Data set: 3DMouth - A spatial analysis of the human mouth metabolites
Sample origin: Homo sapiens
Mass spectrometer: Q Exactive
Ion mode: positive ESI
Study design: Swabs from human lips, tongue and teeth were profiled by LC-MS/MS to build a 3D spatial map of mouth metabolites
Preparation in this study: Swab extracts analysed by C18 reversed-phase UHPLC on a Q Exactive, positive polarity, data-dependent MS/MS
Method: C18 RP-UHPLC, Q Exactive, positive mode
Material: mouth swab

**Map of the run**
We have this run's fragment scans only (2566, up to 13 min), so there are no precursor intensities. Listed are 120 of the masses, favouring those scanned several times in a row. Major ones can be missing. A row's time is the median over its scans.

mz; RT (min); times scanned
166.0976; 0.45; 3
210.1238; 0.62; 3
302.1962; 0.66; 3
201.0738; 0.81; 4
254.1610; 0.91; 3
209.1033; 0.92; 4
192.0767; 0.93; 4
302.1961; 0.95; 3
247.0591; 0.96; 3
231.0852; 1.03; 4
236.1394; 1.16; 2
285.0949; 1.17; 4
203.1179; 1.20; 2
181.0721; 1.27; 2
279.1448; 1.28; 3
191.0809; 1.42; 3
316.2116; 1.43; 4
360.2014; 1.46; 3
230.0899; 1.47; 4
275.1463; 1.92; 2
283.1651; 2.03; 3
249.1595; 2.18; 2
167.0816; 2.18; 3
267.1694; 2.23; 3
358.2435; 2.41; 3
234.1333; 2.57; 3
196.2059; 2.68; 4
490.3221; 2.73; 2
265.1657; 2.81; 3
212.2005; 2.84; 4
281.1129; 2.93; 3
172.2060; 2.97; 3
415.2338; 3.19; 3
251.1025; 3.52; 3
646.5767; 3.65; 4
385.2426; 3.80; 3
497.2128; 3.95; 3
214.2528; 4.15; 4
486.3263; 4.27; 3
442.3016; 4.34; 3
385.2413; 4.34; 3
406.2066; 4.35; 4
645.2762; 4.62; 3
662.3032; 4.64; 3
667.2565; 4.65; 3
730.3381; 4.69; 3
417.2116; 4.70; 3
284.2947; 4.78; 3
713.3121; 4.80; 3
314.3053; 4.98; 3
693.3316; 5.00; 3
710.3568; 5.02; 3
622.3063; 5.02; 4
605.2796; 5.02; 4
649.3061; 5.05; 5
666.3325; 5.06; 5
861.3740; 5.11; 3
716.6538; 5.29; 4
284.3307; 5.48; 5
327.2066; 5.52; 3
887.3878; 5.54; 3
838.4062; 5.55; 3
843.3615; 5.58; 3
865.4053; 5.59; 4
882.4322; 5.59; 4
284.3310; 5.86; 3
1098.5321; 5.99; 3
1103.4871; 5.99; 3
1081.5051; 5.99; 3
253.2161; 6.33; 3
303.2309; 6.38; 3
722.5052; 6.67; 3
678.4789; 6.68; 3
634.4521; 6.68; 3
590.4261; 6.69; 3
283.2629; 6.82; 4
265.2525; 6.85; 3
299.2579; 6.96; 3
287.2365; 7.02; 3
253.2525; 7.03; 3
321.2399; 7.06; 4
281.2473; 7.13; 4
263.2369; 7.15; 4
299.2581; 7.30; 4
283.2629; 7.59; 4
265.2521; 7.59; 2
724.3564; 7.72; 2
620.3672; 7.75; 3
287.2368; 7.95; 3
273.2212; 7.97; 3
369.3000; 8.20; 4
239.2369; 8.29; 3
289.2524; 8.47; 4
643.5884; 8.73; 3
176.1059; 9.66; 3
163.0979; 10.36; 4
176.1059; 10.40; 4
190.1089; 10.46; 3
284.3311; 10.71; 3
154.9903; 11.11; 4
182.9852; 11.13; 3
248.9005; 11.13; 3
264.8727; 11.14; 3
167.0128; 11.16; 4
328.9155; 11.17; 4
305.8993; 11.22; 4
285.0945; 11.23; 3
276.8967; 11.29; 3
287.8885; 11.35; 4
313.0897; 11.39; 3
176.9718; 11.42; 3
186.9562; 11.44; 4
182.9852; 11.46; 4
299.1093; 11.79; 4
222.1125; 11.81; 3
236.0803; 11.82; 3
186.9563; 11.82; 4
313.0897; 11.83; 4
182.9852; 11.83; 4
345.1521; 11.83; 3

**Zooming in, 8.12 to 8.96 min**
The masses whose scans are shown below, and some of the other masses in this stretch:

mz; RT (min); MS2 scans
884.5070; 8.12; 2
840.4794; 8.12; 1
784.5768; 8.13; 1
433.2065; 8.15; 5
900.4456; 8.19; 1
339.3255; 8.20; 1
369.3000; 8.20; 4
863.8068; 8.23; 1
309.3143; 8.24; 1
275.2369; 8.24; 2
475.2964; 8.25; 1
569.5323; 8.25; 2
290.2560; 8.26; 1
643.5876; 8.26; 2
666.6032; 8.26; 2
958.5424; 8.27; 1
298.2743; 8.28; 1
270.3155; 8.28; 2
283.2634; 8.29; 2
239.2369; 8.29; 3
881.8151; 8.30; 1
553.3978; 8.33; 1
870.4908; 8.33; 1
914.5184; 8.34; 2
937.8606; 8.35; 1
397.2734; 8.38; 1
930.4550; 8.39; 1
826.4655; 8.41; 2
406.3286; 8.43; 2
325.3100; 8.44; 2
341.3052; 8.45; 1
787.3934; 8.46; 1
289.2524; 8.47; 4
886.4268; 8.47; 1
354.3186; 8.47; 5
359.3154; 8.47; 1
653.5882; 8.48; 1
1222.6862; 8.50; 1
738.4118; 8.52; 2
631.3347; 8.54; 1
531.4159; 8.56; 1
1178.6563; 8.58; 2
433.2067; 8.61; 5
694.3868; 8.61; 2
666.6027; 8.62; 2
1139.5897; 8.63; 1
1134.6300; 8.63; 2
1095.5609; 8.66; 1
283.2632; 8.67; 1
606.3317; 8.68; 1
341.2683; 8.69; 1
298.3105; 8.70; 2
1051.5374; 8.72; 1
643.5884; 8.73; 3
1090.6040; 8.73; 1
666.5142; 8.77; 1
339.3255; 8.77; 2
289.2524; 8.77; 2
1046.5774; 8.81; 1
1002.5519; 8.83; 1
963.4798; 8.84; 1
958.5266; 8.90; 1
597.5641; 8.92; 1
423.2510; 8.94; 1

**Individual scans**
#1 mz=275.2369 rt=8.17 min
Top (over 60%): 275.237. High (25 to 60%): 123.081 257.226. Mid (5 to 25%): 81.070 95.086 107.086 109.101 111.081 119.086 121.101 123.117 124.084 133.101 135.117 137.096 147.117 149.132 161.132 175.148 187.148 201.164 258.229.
Likely formula C19H30O ([M+H]+, ion C19H31O+).
Assigned peaks: m/z 275.237 C19H31O+ (precursor); m/z 257.226 C19H29+ loss of H2O; m/z 201.164 C15H21+ loss of C4H10O; m/z 187.148 C14H19+ loss of C5H12O; m/z 175.148 C13H19+; m/z 161.132 C12H17+; m/z 149.132 C11H17+; m/z 147.117 C11H15+; m/z 137.096 C9H13O+; m/z 135.117 C10H15+; m/z 133.101 C10H13+; m/z 123.117 C9H15+; m/z 123.081 C8H11O+; m/z 121.101 C9H13+; m/z 119.086 C9H11+; m/z 111.081 C7H11O+; m/z 109.101 C8H13+; m/z 107.086 C8H11+; m/z 95.086 C7H11+; m/z 81.070 C6H9+
Possible structures for C19H30O [M+H]+ (probability): CC1(C)CCCC2(C)C1CCC1CC3CC12CCC3=O: 0.09; CC1=CCC2C(CCC3C(C)(C)CCCC23C)C(=O)C1: 0.03; other: 0.88

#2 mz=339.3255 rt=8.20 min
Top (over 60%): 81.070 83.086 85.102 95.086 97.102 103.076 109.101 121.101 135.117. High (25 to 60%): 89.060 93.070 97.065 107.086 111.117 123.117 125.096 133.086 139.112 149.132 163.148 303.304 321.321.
Tentatively the lipid FA 18:1 ester of butanol (C22H42O2, [M+H]+).
Assigned peaks: m/z 303.304 C22H39+ loss of 2 H2O; m/z 163.148 C12H19+; m/z 149.132 C11H17+; m/z 139.112 C9H15O+; m/z 135.117 C10H15+; m/z 125.096 C8H13O+; m/z 123.117 C9H15+; m/z 121.101 C9H13+; m/z 111.117 C8H15+; m/z 109.101 C8H13+; m/z 107.086 C8H11+; m/z 103.076 C5H11O2+; m/z 97.102 C7H13+; m/z 97.065 C6H9O+; m/z 95.086 C7H11+; m/z 93.070 C7H9+; m/z 85.102 C6H13+; m/z 83.086 C6H11+; m/z 81.070 C6H9+

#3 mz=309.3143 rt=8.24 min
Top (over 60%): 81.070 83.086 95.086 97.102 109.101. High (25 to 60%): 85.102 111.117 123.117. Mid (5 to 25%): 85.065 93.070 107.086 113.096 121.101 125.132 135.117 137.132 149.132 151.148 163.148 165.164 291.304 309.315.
Composition C21H41O+; not identified further.
Assigned peaks: m/z 309.315 C21H41O+ (precursor); m/z 291.304 C21H39+ loss of H2O; m/z 165.164 C12H21+; m/z 163.148 C12H19+; m/z 151.148 C11H19+; m/z 149.132 C11H17+; m/z 137.132 C10H17+; m/z 135.117 C10H15+; m/z 125.132 C9H17+; m/z 123.117 C9H15+; m/z 121.101 C9H13+; m/z 113.096 C7H13O+; m/z 111.117 C8H15+; m/z 109.101 C8H13+; m/z 107.086 C8H11+; m/z 97.102 C7H13+; m/z 95.086 C7H11+; m/z 93.070 C7H9+; m/z 85.102 C6H13+; m/z 85.065 C5H9O+; m/z 83.086 C6H11+; m/z 81.070 C6H9+
Possible structures for C21H40O [M+H]+ (probability): henicos-6-en-2-one, CCCCCCCCCCCCCCC=CCCCC(C)=O: 0.17; henicos-6-en-11-one, CCCCCC=CCCCC(=O)CCCCCCCCCC: 0.04; other: 0.79

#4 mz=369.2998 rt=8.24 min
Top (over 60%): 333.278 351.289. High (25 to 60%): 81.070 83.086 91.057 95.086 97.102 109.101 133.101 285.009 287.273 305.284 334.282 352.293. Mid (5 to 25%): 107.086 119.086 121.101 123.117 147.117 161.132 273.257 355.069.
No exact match. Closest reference: Nephromopsic acid, CCCCCCCCCCCCCC1OC(=O)C(C)C1C(=O)O ([M+H]+ 327.2530), shifted by +42.0470 (+C3H6). Ion C22H41O4+, neutral C22H40O4. The formula is firmer than the structure.
Assigned peaks: m/z 351.289 C22H39O3+ loss of H2O; m/z 333.278 C22H37O2+ loss of 2 H2O; m/z 305.284 C21H37O+ loss of CH2O2 + H2O; m/z 287.273 C21H35+; m/z 161.132 C12H17+; m/z 147.117 C11H15+; m/z 133.101 C10H13+; m/z 123.117 C9H15+; m/z 121.101 C9H13+; m/z 119.086 C9H11+; m/z 109.101 C8H13+; m/z 107.086 C8H11+; m/z 97.102 C7H13+; m/z 95.086 C7H11+; m/z 83.086 C6H11+; m/z 81.070 C6H9+

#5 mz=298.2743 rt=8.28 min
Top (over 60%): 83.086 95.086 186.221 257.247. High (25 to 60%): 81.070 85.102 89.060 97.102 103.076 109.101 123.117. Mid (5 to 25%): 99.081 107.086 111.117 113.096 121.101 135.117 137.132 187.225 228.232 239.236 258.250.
Composition C18H36NO2+; not identified further.
Assigned peaks: m/z 257.247 C16H33O2+ loss of C2H3N; m/z 239.236 C16H31O+ loss of C2H5NO; m/z 228.232 C14H30NO+ loss of C4H6O; m/z 186.221 C12H28N+; m/z 137.132 C10H17+; m/z 135.117 C10H15+; m/z 123.117 C9H15+; m/z 121.101 C9H13+; m/z 113.096 C7H13O+; m/z 111.117 C8H15+; m/z 109.101 C8H13+; m/z 107.086 C8H11+; m/z 103.076 C5H11O2+; m/z 99.081 C6H11O+; m/z 97.102 C7H13+; m/z 95.086 C7H11+; m/z 85.102 C6H13+; m/z 83.086 C6H11+; m/z 81.070 C6H9+

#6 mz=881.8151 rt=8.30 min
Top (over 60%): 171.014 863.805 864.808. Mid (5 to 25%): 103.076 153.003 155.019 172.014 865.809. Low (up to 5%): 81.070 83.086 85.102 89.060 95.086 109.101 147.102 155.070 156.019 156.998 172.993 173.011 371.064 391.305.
Precursor loses H2O to 863.805. Fragments with one fitting formula: 103.076 C5H11O2+.

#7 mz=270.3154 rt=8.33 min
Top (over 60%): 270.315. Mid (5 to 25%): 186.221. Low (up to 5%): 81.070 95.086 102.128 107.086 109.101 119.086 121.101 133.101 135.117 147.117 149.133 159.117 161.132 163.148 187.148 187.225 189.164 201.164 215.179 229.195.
Composition C18H40N+; not identified further.

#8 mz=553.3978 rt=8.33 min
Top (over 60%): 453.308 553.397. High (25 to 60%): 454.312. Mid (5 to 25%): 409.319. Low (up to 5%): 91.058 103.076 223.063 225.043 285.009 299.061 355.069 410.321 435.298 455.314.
Likely formula C32H54N2O4 ([M+Na]+, ion C32H54N2NaO4+). Another ion of the same compound would help confirm this.
Assigned peaks: m/z 553.397 C32H54N2NaO4+ (precursor); m/z 453.308 C26H42N2NaO3+; m/z 409.319 C25H42N2NaO+

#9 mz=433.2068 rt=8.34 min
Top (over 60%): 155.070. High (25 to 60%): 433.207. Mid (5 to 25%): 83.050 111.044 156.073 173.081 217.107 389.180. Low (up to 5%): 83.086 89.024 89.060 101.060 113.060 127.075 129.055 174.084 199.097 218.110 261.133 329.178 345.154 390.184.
[M+H]+ of C20H32O10; best candidate, uncertain: 1,4,7,14,17,20-hexaoxacyclohexacosane-8,13,21,26-tetrone, O=C1CCCCC(=O)OCCOCCOC(=O)CCCCC(=O)OCCOCCO1. Likely class: Carboxylic acids and derivatives.
Assigned peaks: m/z 433.207 C20H33O10+ (precursor); m/z 389.180 C18H29O9+ loss of C2H4O; m/z 217.107 C10H17O5+; m/z 173.081 C8H13O4+; m/z 127.075 C7H11O2+; m/z 111.044 C6H7O2+; m/z 83.050 C5H7O+
Possible structures for C20H32O10 [M+H]+ (probability): 1,4,7,14,17,20-hexaoxacyclohexacosane-8,13,21,26-tetrone, O=C1CCCCC(=O)OCCOCCOC(=O)CCCCC(=O)OCCOCCO1: 0.67; other: 0.33

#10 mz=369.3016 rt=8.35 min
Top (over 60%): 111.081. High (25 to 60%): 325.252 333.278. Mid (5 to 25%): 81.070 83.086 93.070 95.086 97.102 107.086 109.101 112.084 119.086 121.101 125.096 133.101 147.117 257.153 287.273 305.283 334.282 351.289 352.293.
Likely formula C22H40O4 ([M+H]+, ion C22H41O4+).
Assigned peaks: m/z 351.289 C22H39O3+ loss of H2O; m/z 333.278 C22H37O2+ loss of 2 H2O; m/z 305.283 C21H37O+ loss of CH2O2 + H2O; m/z 287.273 C21H35+; m/z 147.117 C11H15+; m/z 133.101 C10H13+; m/z 125.096 C8H13O+; m/z 121.101 C9H13+; m/z 119.086 C9H11+; m/z 111.081 C7H11O+; m/z 109.101 C8H13+; m/z 107.086 C8H11+; m/z 97.102 C7H13+; m/z 95.086 C7H11+; m/z 93.070 C7H9+; m/z 83.086 C6H11+; m/z 81.070 C6H9+

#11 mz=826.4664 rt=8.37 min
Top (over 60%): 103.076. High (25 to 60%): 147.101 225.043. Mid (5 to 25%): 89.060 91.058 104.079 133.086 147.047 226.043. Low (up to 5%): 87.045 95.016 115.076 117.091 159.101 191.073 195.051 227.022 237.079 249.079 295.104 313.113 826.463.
Fragments with one fitting formula: 103.076 C5H11O2+, 89.060 C4H9O2+.

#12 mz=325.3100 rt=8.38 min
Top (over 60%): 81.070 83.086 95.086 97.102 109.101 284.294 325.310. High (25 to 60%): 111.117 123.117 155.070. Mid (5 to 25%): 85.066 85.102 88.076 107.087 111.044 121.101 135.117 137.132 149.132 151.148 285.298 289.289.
Likely formula C21H40O2 ([M+H]+, ion C21H41O2+).
Assigned peaks: m/z 325.310 C21H41O2+ (precursor); m/z 289.289 C21H37+ loss of 2 H2O; m/z 151.148 C11H19+; m/z 149.132 C11H17+; m/z 137.132 C10H17+; m/z 135.117 C10H15+; m/z 123.117 C9H15+; m/z 121.101 C9H13+; m/z 111.117 C8H15+; m/z 109.101 C8H13+; m/z 97.102 C7H13+; m/z 95.086 C7H11+; m/z 85.102 C6H13+; m/z 83.086 C6H11+; m/z 81.070 C6H9+

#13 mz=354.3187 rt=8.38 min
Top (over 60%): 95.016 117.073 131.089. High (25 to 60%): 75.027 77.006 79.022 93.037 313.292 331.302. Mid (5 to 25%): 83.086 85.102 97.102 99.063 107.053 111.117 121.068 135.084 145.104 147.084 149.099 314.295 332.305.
Fragments with one fitting formula: 111.117 C8H15+, 97.102 C7H13+, 85.102 C6H13+, 83.086 C6H11+.

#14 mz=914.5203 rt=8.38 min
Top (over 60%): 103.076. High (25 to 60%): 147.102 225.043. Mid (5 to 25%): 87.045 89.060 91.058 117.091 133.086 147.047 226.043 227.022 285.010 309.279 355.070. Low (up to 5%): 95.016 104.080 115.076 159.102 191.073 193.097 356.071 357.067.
Fragments with one fitting formula: 103.076 C5H11O2+, 89.060 C4H9O2+, 87.045 C4H7O2+. Often a marker: 89.060 (polyethylene glycol unit); isomers are possible.

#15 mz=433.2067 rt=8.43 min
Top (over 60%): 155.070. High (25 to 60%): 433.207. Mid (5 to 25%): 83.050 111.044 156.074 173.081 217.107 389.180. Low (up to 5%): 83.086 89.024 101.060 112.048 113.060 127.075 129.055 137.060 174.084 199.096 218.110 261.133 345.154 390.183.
[M+H]+ of C20H32O10; best candidate, uncertain: 1,4,7,14,17,20-hexaoxacyclohexacosane-8,13,21,26-tetrone, O=C1CCCCC(=O)OCCOCCOC(=O)CCCCC(=O)OCCOCCO1. Likely class: Carboxylic acids and derivatives.
Assigned peaks: m/z 433.207 C20H33O10+ (precursor); m/z 389.180 C18H29O9+ loss of C2H4O; m/z 217.107 C10H17O5+; m/z 173.081 C8H13O4+; m/z 127.075 C7H11O2+; m/z 111.044 C6H7O2+; m/z 83.050 C5H7O+
Possible structures for C20H32O10 [M+H]+ (probability): 1,4,7,14,17,20-hexaoxacyclohexacosane-8,13,21,26-tetrone, O=C1CCCCC(=O)OCCOCCOC(=O)CCCCC(=O)OCCOCCO1: 0.67; other: 0.33

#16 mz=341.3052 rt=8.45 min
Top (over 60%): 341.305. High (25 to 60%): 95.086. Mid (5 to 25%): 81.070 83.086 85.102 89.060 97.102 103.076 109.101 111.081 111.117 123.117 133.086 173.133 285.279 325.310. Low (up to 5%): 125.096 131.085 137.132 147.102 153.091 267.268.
Composition C21H41O3+; not identified further.
Assigned peaks: m/z 341.305 C21H41O3+ (precursor); m/z 285.279 C18H37O2+ loss of C3H4O; m/z 267.268 C18H35O+ loss of C3H6O2; m/z 173.133 C13H17+; m/z 153.091 C9H13O2+; m/z 147.102 C7H15O3+; m/z 137.132 C10H17+; m/z 131.085 C10H11+; m/z 125.096 C8H13O+; m/z 123.117 C9H15+; m/z 111.117 C8H15+; m/z 111.081 C7H11O+; m/z 109.101 C8H13+; m/z 103.076 C5H11O2+; m/z 97.102 C7H13+; m/z 95.086 C7H11+; m/z 85.102 C6H13+; m/z 83.086 C6H11+; m/z 81.070 C6H9+

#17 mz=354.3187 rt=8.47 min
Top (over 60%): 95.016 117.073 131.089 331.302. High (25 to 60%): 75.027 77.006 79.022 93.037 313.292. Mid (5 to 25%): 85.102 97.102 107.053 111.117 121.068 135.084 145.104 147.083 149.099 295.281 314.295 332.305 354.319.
Fragments with one fitting formula: 111.117 C8H15+, 97.102 C7H13+, 85.102 C6H13+.

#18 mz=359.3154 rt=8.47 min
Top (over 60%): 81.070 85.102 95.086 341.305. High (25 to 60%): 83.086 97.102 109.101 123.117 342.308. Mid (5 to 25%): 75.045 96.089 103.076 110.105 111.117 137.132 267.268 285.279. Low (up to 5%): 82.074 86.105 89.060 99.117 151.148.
Tentative: MG 18:0 (C21H42O4, [M+H]+). Branching and the place of the chain on the backbone are not determined. (monoacylglycerol).
Assigned peaks: m/z 341.305 C21H41O3+ loss of H2O; m/z 285.279 C18H37O2+ loss of C3H6O2; m/z 267.268 C18H35O+ loss of C3H8O3; m/z 151.148 C11H19+; m/z 137.132 C10H17+; m/z 123.117 C9H15+; m/z 111.117 C8H15+; m/z 109.101 C8H13+; m/z 103.076 C5H11O2+; m/z 99.117 C7H15+; m/z 97.102 C7H13+; m/z 95.086 C7H11+; m/z 85.102 C6H13+; m/z 83.086 C6H11+; m/z 81.070 C6H9+; m/z 75.045 C3H7O2+

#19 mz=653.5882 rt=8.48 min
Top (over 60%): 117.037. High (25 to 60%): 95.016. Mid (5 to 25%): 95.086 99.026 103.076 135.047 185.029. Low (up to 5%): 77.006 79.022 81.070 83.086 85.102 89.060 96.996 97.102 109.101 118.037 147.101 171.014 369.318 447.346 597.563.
Fragments with one fitting formula: 103.076 C5H11O2+, 95.086 C7H11+.

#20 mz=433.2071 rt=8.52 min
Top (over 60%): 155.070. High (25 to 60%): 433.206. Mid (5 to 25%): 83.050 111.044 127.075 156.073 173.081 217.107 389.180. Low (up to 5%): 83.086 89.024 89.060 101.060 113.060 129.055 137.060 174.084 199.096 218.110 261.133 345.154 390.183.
[M+H]+ of C20H32O10; best candidate, uncertain: 1,4,7,14,17,20-hexaoxacyclohexacosane-8,13,21,26-tetrone, O=C1CCCCC(=O)OCCOCCOC(=O)CCCCC(=O)OCCOCCO1. Likely class: Carboxylic acids and derivatives.
Assigned peaks: m/z 433.206 C20H33O10+ (precursor); m/z 389.180 C18H29O9+ loss of C2H4O; m/z 217.107 C10H17O5+; m/z 173.081 C8H13O4+; m/z 129.055 C6H9O3+; m/z 127.075 C7H11O2+; m/z 111.044 C6H7O2+; m/z 83.050 C5H7O+
Possible structures for C20H32O10 [M+H]+ (probability): 1,4,7,14,17,20-hexaoxacyclohexacosane-8,13,21,26-tetrone, O=C1CCCCC(=O)OCCOCCOC(=O)CCCCC(=O)OCCOCCO1: 0.67; other: 0.33

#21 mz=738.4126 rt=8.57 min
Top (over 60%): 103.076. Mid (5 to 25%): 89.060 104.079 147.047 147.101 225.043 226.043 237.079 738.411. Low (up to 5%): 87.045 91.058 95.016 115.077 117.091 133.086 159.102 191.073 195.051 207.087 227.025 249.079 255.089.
Fragments with one fitting formula: 103.076 C5H11O2+, 89.060 C4H9O2+.

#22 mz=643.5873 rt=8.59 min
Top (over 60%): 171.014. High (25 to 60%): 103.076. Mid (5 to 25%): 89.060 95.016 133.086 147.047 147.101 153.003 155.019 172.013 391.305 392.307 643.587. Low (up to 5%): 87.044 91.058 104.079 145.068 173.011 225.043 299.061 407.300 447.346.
Fragments with one fitting formula: 103.076 C5H11O2+, 89.060 C4H9O2+.

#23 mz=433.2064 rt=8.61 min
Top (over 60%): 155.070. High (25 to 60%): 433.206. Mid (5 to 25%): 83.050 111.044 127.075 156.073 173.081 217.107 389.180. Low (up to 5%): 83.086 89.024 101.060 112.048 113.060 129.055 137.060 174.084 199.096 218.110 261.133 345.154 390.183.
[M+H]+ of C20H32O10; best candidate, uncertain: 1,4,7,14,17,20-hexaoxacyclohexacosane-8,13,21,26-tetrone, O=C1CCCCC(=O)OCCOCCOC(=O)CCCCC(=O)OCCOCCO1. Likely class: Carboxylic acids and derivatives.
Assigned peaks: m/z 433.206 C20H33O10+ (precursor); m/z 389.180 C18H29O9+ loss of C2H4O; m/z 217.107 C10H17O5+; m/z 173.081 C8H13O4+; m/z 129.055 C6H9O3+; m/z 127.075 C7H11O2+; m/z 111.044 C6H7O2+; m/z 83.050 C5H7O+
Possible structures for C20H32O10 [M+H]+ (probability): 1,4,7,14,17,20-hexaoxacyclohexacosane-8,13,21,26-tetrone, O=C1CCCCC(=O)OCCOCCOC(=O)CCCCC(=O)OCCOCCO1: 0.67; other: 0.33

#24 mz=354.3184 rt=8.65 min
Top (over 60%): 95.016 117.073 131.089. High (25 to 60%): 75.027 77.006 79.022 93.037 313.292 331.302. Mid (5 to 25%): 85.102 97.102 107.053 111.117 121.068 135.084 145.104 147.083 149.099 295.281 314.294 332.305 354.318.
Fragments with one fitting formula: 111.117 C8H15+, 97.102 C7H13+, 85.102 C6H13+.

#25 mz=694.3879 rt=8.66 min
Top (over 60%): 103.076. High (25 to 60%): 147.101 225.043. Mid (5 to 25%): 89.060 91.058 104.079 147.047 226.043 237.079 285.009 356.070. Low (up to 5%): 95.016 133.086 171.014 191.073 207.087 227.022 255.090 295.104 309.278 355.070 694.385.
Fragments with one fitting formula: 103.076 C5H11O2+, 89.060 C4H9O2+.

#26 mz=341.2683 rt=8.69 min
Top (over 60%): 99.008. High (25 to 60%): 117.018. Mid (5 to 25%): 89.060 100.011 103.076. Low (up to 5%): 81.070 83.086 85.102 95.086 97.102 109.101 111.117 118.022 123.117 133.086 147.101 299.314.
[M+H]+ of C20H36O4, probably Bis(2-ethylhexyl), CCCCC(CC)COC(=O)C=CC(=O)OCC(CC)CCCC. Likely class: Fatty Acyls.
Assigned peaks: m/z 117.018 C4H5O4+; m/z 103.076 C5H11O2+; m/z 99.008 C4H3O3+
Possible structures for C20H36O4 [M+H]+ (probability): Bis(2-ethylhexyl), CCCCC(CC)COC(=O)C=CC(=O)OCC(CC)CCCC: 0.76; other: 0.24

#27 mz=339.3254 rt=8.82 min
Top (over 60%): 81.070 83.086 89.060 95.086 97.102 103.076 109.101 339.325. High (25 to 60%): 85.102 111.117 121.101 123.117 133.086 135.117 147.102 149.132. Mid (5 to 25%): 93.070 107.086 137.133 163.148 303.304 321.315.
Likely formula C22H42O2 ([M+H]+, ion C22H43O2+).
Assigned peaks: m/z 339.325 C22H43O2+ (precursor); m/z 321.315 C22H41O+ loss of H2O; m/z 303.304 C22H39+ loss of 2 H2O; m/z 163.148 C12H19+; m/z 149.132 C11H17+; m/z 137.133 C10H17+; m/z 135.117 C10H15+; m/z 123.117 C9H15+; m/z 121.101 C9H13+; m/z 111.117 C8H15+; m/z 109.101 C8H13+; m/z 107.086 C8H11+; m/z 103.076 C5H11O2+; m/z 97.102 C7H13+; m/z 95.086 C7H11+; m/z 93.070 C7H9+; m/z 85.102 C6H13+; m/z 83.086 C6H11+; m/z 81.070 C6H9+

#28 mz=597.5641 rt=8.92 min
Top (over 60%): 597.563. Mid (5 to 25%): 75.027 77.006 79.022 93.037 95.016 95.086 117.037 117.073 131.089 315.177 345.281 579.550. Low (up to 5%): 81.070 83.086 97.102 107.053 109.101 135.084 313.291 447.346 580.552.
Best formula C38H76O2S as [M+H]+; not identified further.
Assigned peaks: m/z 597.563 C38H77O2S+ (precursor); m/z 345.281 C20H41O2S+; m/z 135.084 C6H15OS+; m/z 131.089 C7H15S+; m/z 117.073 C6H13S+; m/z 117.037 C5H9OS+; m/z 109.101 C8H13+; m/z 107.053 C4H11OS+; m/z 97.102 C7H13+; m/z 95.086 C7H11+; m/z 95.016 C2H7O2S+; m/z 93.037 C3H9OS+; m/z 83.086 C6H11+; m/z 81.070 C6H9+; m/z 79.022 C2H7OS+; m/z 77.006 C2H5OS+; m/z 75.027 C3H7S+

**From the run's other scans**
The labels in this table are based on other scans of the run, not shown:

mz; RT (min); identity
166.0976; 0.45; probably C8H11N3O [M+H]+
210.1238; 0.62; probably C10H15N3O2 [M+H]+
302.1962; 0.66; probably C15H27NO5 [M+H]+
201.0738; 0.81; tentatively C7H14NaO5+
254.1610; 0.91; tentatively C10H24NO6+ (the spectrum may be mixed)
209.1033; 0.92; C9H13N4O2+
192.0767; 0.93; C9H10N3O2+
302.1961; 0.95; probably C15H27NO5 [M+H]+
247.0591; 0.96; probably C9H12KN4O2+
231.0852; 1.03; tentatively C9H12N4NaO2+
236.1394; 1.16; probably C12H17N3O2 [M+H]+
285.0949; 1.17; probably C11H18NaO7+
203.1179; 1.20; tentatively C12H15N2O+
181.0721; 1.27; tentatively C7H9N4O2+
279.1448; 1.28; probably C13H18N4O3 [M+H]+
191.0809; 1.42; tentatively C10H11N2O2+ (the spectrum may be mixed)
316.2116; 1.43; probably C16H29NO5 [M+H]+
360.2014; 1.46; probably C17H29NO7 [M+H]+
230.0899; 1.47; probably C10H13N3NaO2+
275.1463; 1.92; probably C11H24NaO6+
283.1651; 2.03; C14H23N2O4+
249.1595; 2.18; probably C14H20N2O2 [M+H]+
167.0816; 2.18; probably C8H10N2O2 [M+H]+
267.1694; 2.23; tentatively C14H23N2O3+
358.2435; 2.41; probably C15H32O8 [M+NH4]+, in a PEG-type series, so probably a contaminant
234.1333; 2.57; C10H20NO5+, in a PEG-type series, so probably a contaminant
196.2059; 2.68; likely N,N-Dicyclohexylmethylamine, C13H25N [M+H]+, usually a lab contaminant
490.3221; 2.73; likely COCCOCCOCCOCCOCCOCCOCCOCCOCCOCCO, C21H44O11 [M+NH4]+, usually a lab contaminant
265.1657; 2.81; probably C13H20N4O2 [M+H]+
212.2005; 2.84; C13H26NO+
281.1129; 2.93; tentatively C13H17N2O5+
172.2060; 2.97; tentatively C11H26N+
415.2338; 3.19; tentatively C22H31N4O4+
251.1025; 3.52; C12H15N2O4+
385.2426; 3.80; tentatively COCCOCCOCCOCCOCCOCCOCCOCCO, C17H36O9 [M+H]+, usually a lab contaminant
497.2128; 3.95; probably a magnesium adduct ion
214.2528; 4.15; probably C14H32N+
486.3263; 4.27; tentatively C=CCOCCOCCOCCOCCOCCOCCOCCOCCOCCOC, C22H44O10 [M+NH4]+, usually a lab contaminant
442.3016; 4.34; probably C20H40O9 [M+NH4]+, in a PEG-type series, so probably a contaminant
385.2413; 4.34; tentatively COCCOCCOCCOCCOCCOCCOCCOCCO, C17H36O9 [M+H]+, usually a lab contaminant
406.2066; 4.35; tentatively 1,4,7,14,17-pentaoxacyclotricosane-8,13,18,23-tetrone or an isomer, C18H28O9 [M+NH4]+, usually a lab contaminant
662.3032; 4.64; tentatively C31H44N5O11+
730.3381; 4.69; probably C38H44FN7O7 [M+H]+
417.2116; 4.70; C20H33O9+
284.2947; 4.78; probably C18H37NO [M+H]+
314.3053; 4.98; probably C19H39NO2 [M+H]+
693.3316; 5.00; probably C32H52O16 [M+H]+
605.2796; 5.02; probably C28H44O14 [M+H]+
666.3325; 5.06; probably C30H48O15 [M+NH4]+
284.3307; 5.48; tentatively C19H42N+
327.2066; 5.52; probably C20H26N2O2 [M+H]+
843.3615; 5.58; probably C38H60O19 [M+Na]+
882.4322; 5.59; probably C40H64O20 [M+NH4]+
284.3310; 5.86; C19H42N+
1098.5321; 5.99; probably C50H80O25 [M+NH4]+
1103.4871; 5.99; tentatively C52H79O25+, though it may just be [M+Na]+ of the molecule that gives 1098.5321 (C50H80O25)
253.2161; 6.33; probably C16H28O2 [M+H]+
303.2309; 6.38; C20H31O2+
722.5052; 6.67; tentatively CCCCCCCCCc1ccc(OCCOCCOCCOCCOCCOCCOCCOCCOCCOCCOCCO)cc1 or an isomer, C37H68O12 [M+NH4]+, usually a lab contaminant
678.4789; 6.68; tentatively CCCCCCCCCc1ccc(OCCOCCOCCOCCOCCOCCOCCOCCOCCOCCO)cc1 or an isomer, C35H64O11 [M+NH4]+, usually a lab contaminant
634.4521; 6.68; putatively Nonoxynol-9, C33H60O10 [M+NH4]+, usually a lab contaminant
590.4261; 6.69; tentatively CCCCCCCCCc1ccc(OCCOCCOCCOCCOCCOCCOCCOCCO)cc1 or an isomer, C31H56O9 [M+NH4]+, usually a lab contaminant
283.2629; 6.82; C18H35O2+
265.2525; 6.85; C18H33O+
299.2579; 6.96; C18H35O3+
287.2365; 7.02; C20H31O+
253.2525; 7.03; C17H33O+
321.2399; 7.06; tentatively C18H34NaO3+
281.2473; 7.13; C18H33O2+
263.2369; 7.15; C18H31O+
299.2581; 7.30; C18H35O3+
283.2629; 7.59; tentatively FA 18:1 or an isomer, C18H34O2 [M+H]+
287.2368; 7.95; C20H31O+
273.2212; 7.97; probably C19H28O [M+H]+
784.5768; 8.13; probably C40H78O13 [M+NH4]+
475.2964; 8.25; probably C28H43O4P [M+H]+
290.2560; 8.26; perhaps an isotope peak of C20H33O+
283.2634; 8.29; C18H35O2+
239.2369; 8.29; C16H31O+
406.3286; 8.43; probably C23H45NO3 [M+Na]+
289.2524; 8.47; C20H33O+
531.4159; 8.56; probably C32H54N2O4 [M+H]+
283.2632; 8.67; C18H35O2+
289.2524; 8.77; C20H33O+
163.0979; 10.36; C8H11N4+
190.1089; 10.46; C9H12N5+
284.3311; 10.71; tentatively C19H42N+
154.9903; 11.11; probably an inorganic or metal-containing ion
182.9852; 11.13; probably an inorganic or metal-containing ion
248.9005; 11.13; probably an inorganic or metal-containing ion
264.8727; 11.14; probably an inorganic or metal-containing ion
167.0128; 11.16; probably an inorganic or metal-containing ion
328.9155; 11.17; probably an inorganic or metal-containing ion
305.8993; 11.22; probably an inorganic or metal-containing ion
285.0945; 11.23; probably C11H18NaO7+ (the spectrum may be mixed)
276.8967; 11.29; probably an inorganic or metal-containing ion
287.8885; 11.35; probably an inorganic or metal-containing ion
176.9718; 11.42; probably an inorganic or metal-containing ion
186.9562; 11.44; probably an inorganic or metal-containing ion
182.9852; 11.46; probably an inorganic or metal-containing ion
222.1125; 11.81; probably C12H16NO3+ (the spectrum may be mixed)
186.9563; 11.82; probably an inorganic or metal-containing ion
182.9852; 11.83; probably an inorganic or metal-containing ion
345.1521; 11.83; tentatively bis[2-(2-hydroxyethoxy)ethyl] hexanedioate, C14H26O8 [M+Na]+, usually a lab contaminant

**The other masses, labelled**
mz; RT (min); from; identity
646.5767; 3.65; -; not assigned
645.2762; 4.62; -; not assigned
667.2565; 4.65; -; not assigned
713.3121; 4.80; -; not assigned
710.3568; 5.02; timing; probably [M+NH4]+ of the molecule that gives 693.3316 (C32H52O16)
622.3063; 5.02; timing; probably [M+NH4]+ of the molecule that gives 605.2796 (C28H44O14)
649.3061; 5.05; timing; probably [M+H]+ of the molecule that gives 666.3325 (C30H48O15)
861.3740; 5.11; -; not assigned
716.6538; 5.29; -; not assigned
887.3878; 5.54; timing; probably [M+Na]+ of the molecule that gives 882.4322 (C40H64O20)
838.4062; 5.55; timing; probably [M+NH4]+ of the molecule that gives 843.3615 (C38H60O19)
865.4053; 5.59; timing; probably [M+H]+ of the molecule that gives 882.4322 (C40H64O20)
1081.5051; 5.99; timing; probably [M+H]+ of the molecule that gives 1098.5321 (C50H80O25)
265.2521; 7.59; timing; probably [M+H-H2O]+ of the molecule that gives 283.2629 (tentatively FA 18:1 or an isomer)
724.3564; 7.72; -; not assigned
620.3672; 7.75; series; likely a PEG-type polymer or detergent, one of a series with steps of C2H4O
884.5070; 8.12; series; likely a PEG-type polymer or detergent, one of a series with steps of C2H4O
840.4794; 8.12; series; likely a PEG-type polymer or detergent, one of a series with steps of C2H4O
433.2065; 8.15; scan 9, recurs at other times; tentatively 1,4,7,14,17,20-hexaoxacyclohexacosane-8,13,21,26-tetrone, C20H32O10 [M+H]+, usually a lab contaminant (perhaps background, or a peak's tail)
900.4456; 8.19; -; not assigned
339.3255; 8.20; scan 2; tentatively FA 18:1 ester of butanol, C22H42O2 [M+H]+
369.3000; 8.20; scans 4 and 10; probably C22H40O4 [M+H]+
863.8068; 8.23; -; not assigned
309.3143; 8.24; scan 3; C21H41O+
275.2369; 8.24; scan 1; probably C19H30O [M+H]+
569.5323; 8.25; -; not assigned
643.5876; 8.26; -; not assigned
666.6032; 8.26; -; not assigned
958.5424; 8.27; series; likely a PEG-type polymer or detergent, one of a series with steps of C2H4O
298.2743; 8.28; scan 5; C18H36NO2+
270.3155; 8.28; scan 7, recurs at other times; probably C18H40N+ (perhaps background, or a peak's tail)
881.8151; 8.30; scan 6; not assigned
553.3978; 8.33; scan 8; probably C32H54N2O4 [M+Na]+
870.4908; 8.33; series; likely a PEG-type polymer or detergent, one of a series with steps of C2H4O
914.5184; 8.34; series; likely a PEG-type polymer or detergent, one of a series with steps of C2H4O
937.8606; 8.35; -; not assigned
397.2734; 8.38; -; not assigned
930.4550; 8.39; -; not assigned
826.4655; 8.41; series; likely a PEG-type polymer or detergent, one of a series with steps of C2H4O
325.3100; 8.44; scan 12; probably C21H40O2 [M+H]+
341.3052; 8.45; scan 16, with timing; probably [M+H-H2O]+ of the molecule that gives 359.3154 (tentatively MG 18:0 or an isomer)
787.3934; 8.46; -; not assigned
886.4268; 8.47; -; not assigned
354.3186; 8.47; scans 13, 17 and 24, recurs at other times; not assigned (perhaps background, or a peak's tail)
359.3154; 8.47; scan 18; tentatively MG 18:0 or an isomer, C21H42O4 [M+H]+
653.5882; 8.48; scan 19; not assigned
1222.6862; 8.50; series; likely a PEG-type polymer or detergent, one of a series with steps of C2H4O
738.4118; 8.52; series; likely a PEG-type polymer or detergent, one of a series with steps of C2H4O
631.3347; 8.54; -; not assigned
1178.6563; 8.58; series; likely a PEG-type polymer or detergent, one of a series with steps of C2H4O
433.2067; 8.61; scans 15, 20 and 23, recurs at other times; tentatively 1,4,7,14,17,20-hexaoxacyclohexacosane-8,13,21,26-tetrone, C20H32O10 [M+H]+, usually a lab contaminant (perhaps background, or a peak's tail)
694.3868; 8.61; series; likely a PEG-type polymer or detergent, one of a series with steps of C2H4O
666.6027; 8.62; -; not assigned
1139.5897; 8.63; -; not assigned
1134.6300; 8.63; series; likely a PEG-type polymer or detergent, one of a series with steps of C2H4O
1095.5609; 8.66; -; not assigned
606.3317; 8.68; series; likely a PEG-type polymer or detergent, one of a series with steps of C2H4O
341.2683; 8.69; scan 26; likely Bis(2-ethylhexyl), C20H36O4 [M+H]+, usually a lab contaminant
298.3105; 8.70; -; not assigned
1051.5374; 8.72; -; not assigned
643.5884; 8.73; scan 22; not assigned
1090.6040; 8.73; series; likely a PEG-type polymer or detergent, one of a series with steps of C2H4O
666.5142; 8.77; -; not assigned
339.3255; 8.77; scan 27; probably C22H42O2 [M+H]+
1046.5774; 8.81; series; likely a PEG-type polymer or detergent, one of a series with steps of C2H4O
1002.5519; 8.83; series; likely a PEG-type polymer or detergent, one of a series with steps of C2H4O
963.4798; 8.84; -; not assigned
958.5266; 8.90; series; likely a PEG-type polymer or detergent, one of a series with steps of C2H4O
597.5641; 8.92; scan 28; probably C38H76O2S [M+H]+
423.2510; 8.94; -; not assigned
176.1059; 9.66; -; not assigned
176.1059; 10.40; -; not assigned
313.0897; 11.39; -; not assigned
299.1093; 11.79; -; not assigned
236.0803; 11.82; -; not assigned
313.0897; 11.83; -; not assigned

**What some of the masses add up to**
- At 5.00 min, 2 masses probably come from one molecule, C32H52O16: 693.3316 [M+H]+ and 710.3568 [M+NH4]+.
- At 5.02 min, 2 masses probably come from one molecule, C28H44O14: 605.2796 [M+H]+ and 622.3063 [M+NH4]+.
- At 5.06 min, 2 masses probably come from one molecule, C30H48O15: 666.3325 [M+NH4]+ and 649.3061 [M+H]+.
- At 5.58 min, 2 masses probably come from one molecule, C38H60O19: 843.3615 [M+Na]+ and 838.4062 [M+NH4]+.
- At 5.59 min, 3 masses probably come from one molecule, C40H64O20: 882.4322 [M+NH4]+, 865.4053 [M+H]+ and 887.3878 [M+Na]+.
- At 5.99 min, 2 masses probably come from one molecule, C50H80O25: 1098.5321 [M+NH4]+ and 1081.5051 [M+H]+.
- At 7.59 min, 2 masses probably come from one molecule, tentatively FA 18:1 or an isomer (C18H34O2): 283.2629 [M+H]+ and 265.2521 [M+H-H2O]+.
- At 8.47 min, 2 masses probably come from one molecule, tentatively MG 18:0 or an isomer (C21H42O4): 359.3154 [M+H]+ and 341.3052 [M+H-H2O]+.